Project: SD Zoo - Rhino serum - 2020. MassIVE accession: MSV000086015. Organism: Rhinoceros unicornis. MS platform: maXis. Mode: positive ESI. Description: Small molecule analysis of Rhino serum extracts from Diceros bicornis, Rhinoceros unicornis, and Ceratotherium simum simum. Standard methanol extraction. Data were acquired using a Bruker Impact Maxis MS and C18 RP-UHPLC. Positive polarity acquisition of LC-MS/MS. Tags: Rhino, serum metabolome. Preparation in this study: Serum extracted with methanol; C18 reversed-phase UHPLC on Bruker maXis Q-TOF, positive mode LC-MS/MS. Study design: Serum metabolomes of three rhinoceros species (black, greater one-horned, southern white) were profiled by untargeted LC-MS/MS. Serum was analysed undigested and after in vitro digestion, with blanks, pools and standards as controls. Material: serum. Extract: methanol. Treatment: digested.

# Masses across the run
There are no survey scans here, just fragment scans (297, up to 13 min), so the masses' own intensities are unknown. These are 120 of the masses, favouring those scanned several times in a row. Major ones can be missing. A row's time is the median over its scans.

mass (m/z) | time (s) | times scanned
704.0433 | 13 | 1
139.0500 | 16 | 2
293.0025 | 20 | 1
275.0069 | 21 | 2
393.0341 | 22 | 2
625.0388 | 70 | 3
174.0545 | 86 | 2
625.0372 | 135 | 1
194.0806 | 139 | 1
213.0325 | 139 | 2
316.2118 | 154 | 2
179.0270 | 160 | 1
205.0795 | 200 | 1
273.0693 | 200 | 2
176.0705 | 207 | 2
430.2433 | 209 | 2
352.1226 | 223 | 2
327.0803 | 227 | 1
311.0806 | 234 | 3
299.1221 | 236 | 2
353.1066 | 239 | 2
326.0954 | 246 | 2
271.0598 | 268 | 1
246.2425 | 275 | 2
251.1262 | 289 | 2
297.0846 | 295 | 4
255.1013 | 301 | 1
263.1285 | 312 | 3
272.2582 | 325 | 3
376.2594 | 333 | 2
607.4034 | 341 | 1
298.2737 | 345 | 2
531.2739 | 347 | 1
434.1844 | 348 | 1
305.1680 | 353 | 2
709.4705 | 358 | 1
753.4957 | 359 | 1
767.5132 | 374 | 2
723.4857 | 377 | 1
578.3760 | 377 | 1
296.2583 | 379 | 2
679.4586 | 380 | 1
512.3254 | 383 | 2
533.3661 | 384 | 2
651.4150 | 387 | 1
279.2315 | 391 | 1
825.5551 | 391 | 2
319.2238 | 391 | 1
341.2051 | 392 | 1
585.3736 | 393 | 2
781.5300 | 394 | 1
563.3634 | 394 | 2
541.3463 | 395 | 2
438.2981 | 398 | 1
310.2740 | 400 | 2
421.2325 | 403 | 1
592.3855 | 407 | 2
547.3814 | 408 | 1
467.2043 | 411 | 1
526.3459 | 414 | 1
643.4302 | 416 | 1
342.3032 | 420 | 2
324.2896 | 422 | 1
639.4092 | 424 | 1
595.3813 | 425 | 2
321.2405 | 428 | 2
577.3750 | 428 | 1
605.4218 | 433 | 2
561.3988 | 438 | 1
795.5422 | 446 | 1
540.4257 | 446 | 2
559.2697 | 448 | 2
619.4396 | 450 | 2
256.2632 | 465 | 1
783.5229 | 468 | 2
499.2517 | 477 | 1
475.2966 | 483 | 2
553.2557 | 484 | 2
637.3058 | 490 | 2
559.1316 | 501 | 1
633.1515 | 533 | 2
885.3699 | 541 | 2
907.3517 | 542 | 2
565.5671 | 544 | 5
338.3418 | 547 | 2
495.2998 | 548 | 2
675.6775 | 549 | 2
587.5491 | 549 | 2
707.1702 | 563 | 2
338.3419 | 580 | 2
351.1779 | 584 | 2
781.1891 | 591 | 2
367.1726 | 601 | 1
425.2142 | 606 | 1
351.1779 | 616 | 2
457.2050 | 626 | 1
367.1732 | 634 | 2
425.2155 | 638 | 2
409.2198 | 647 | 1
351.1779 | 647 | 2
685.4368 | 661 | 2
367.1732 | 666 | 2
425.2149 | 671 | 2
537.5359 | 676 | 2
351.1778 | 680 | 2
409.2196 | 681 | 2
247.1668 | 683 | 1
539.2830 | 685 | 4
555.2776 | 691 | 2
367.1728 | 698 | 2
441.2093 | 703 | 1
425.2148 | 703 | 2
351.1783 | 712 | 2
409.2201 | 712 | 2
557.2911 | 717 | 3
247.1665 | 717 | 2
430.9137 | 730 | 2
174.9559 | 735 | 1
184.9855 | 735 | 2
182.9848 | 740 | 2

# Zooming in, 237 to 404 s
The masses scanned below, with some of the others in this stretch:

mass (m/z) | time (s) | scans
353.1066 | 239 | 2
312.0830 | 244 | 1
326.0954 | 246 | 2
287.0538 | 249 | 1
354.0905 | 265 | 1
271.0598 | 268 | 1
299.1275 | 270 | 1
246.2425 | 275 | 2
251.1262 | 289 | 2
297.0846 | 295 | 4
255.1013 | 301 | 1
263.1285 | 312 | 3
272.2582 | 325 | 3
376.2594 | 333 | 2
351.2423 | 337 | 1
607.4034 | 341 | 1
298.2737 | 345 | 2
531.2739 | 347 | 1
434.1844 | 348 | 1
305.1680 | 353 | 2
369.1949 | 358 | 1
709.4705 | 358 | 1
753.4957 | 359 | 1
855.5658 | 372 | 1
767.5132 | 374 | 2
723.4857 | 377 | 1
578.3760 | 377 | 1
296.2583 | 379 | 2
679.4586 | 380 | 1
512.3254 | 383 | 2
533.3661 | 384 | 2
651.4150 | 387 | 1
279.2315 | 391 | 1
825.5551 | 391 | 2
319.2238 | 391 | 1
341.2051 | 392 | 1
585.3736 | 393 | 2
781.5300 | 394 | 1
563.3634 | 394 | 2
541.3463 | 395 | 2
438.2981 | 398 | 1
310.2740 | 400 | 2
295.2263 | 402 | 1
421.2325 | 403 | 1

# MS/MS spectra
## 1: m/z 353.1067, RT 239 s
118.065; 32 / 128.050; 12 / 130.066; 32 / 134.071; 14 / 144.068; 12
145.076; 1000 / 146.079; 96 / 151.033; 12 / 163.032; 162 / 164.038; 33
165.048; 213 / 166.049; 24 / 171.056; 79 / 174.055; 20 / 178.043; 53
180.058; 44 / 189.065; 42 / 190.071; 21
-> Tentative composition C18H17N4O2S+. (p = 0.73)

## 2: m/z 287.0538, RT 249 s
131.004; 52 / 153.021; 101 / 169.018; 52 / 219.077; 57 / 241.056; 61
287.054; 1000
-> The ion is C15H11O6+. A better scan would help confirm this.

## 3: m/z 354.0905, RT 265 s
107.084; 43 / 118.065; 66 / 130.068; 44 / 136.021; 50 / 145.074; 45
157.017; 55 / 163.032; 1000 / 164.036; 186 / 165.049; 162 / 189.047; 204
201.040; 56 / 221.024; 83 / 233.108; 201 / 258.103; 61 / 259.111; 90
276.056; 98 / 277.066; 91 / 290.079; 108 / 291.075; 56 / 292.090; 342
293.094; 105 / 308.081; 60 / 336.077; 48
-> Tentative composition C18H16N3O3S+. (p = 0.77)

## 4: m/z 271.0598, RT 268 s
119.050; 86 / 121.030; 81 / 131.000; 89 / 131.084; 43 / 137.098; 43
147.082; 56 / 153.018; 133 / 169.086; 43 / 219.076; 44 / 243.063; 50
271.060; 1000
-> The ion is C15H11O5+.

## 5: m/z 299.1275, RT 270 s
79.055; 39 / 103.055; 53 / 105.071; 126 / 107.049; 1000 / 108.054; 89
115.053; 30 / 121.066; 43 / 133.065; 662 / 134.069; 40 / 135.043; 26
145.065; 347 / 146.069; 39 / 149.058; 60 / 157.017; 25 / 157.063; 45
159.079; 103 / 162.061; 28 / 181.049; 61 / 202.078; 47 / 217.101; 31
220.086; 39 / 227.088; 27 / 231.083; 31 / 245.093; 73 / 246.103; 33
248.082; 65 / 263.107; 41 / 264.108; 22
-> Likely Enterolactone, O=C1OCC(Cc2cccc(O)c2)C1Cc1cccc(O)c1 (C18H18O4, [M+H]+). (p = 0.87). Likely class: Furanoid lignans.
Candidates for C18H18O4 [M+H]+, with the chance of each: Enterolactone, O=C1OCC(Cc2cccc(O)c2)C1Cc1cccc(O)c1 0.87; none of these 0.13

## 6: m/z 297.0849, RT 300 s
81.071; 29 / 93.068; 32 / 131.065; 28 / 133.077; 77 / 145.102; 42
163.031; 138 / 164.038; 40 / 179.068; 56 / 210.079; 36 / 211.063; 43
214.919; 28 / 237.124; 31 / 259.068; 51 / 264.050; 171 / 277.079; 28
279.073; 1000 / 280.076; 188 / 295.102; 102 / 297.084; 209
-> C14H11F3N2O2, seen as [M+H]+; assigned to Flunixin, Cc1c(Nc2ncccc2C(=O)O)cccc1C(F)(F)F.

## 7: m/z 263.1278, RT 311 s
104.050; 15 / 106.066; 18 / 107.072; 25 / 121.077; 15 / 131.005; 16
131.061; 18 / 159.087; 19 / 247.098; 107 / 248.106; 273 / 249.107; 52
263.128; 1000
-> Tentative composition C15H19O4+. A better scan would help confirm this.

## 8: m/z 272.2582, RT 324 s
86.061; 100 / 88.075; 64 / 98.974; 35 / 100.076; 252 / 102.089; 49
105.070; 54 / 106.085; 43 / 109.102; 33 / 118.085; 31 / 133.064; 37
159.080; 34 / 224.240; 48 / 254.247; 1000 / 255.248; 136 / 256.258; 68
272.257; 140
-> Precursor loses H2O to 254.247. C16H34NO2+; most likely C16H33NO2 as [M+H]+. No structure assigned. (p = 0.79).
Candidates for C16H33NO2 [M+H]+, with the chance of each: CCCCCCCCCCCCN1CCOC(O)C1 (in silico) 0.11; none of these 0.89

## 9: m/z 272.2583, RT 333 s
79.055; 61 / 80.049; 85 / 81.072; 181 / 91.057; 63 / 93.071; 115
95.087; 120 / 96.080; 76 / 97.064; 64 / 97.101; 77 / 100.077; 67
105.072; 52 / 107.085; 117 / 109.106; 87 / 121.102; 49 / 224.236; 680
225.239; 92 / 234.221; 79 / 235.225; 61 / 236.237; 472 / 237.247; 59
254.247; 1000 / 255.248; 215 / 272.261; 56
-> Precursor loses H2O to 254.247, 2 H2O to 236.237. A weak lead: SPB 16:1;O2, C16H33NO2, [M+H]+. A better scan would help confirm this. (p = 0.62)

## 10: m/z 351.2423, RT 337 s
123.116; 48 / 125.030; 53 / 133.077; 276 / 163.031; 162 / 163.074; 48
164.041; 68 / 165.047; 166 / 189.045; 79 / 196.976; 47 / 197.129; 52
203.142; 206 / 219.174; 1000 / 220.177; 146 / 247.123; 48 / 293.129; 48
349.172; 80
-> Formula candidates: C23H31N2O+ 0.14.

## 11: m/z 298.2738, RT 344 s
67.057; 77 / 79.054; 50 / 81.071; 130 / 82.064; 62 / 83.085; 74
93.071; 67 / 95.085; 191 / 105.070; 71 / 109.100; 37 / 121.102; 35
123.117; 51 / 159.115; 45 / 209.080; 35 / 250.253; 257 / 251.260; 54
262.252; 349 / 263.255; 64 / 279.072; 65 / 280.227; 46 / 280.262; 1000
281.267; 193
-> Precursor loses H2O to 280.262, 2 H2O to 262.252. A weak lead: SPB 18:2;O2, C18H35NO2, [M+H]+. (p = 0.60)

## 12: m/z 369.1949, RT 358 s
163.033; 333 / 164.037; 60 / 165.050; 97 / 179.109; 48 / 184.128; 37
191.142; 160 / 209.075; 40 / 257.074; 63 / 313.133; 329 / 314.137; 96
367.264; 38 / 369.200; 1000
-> Precursor loses C4H8 to 313.133. Formula candidates: C17H29N4O3S+ 0.10.

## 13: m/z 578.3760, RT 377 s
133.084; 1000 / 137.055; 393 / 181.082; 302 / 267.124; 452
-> Tentative composition C25H56NO13+. A better scan would help confirm this.

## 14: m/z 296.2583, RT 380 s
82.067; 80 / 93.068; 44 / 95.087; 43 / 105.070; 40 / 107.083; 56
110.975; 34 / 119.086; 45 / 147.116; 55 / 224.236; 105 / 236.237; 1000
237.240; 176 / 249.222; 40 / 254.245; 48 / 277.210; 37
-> Precursor loses C2H4O2 to 236.237. Tentative composition C18H34NO2+. This ion alone may not settle the call. (p = 0.56)

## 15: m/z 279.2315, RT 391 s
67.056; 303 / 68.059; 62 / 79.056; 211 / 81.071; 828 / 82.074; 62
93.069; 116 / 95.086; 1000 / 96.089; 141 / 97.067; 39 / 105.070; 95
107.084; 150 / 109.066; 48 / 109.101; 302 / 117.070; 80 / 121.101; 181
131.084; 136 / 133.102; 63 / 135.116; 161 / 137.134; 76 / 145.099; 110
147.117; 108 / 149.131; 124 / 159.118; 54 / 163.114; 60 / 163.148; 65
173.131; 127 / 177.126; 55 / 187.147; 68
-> Tentative composition C18H31O2+. Possibly formed in the source. (p = 0.82)

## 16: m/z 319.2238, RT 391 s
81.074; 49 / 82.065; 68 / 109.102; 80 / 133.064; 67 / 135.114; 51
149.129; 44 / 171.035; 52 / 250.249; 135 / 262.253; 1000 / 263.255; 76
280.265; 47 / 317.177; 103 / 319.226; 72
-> By mass alone: 109.102 C8H13+, 82.065 C5H8N+.

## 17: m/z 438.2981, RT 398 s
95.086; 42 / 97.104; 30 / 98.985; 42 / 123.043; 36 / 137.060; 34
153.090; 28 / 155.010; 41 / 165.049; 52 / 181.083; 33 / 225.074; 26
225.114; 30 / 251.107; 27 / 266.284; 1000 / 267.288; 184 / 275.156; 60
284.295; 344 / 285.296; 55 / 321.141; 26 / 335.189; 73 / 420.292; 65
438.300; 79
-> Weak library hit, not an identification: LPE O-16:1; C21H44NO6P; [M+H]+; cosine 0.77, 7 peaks.

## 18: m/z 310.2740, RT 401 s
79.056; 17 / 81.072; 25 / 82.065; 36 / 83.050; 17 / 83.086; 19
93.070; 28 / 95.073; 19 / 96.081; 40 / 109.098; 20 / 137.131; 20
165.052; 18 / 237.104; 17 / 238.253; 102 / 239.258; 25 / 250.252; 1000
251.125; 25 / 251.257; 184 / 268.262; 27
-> Probably Cer 19:1;O2, C19H37NO3, as [M+H-H2O]+. (p = 0.83)

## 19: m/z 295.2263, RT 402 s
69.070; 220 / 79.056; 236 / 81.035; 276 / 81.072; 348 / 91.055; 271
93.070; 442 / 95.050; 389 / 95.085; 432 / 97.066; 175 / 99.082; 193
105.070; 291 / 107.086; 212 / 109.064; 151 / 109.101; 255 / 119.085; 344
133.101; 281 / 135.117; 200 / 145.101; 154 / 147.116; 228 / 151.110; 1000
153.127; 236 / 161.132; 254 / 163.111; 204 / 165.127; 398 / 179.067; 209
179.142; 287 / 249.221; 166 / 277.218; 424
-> Precursor loses CH2O2 to 249.221. The ion is C18H31O3+. (p = 1.00) Likely class: Fatty Acyls.

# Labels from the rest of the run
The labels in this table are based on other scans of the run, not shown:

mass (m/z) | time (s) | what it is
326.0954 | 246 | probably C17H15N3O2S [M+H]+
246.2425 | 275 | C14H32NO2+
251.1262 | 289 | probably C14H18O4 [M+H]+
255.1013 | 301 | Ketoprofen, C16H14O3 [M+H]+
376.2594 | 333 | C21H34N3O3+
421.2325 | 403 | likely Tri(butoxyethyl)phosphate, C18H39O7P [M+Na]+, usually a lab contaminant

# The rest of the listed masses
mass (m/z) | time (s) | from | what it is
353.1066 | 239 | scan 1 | tentatively C18H17N4O2S+
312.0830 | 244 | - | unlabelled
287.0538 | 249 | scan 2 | probably C15H11O6+
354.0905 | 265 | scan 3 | tentatively C18H16N3O3S+
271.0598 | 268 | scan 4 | probably C15H11O5+
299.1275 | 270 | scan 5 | likely Enterolactone, C18H18O4 [M+H]+
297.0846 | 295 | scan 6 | likely Flunixin, C14H11F3N2O2 [M+H]+
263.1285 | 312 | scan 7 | tentatively C15H19O4+
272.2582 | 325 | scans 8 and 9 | tentatively SPB 16:1;O2, C16H33NO2 [M+H]+
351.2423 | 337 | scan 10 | unlabelled
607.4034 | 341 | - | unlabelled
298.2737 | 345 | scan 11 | tentatively SPB 18:2;O2, C18H35NO2 [M+H]+
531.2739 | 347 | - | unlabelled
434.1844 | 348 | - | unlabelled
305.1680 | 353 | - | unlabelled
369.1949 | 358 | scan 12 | unlabelled
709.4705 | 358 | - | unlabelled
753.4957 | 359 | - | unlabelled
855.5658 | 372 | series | likely a PEG-type polymer or detergent, one of a series 44.026 Da apart in neutral mass
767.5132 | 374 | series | likely a PEG-type polymer or detergent, one of a series 44.026 Da apart in neutral mass
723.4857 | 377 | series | likely a PEG-type polymer or detergent, one of a series 44.026 Da apart in neutral mass
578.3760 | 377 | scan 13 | tentatively C25H56NO13+
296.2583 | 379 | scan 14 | tentatively C18H34NO2+
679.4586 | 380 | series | likely a PEG-type polymer or detergent, one of a series 44.026 Da apart in neutral mass
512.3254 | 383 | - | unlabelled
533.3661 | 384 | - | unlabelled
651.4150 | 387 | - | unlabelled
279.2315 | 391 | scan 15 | tentatively C18H31O2+
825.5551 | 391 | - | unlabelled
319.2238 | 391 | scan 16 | unlabelled
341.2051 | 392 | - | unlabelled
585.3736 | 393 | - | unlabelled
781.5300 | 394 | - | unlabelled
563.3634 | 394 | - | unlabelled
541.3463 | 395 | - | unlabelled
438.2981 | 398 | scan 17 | unlabelled
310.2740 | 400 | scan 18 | likely Cer 19:1;O2, C19H37NO3 [M+H-H2O]+
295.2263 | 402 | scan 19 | C18H31O3+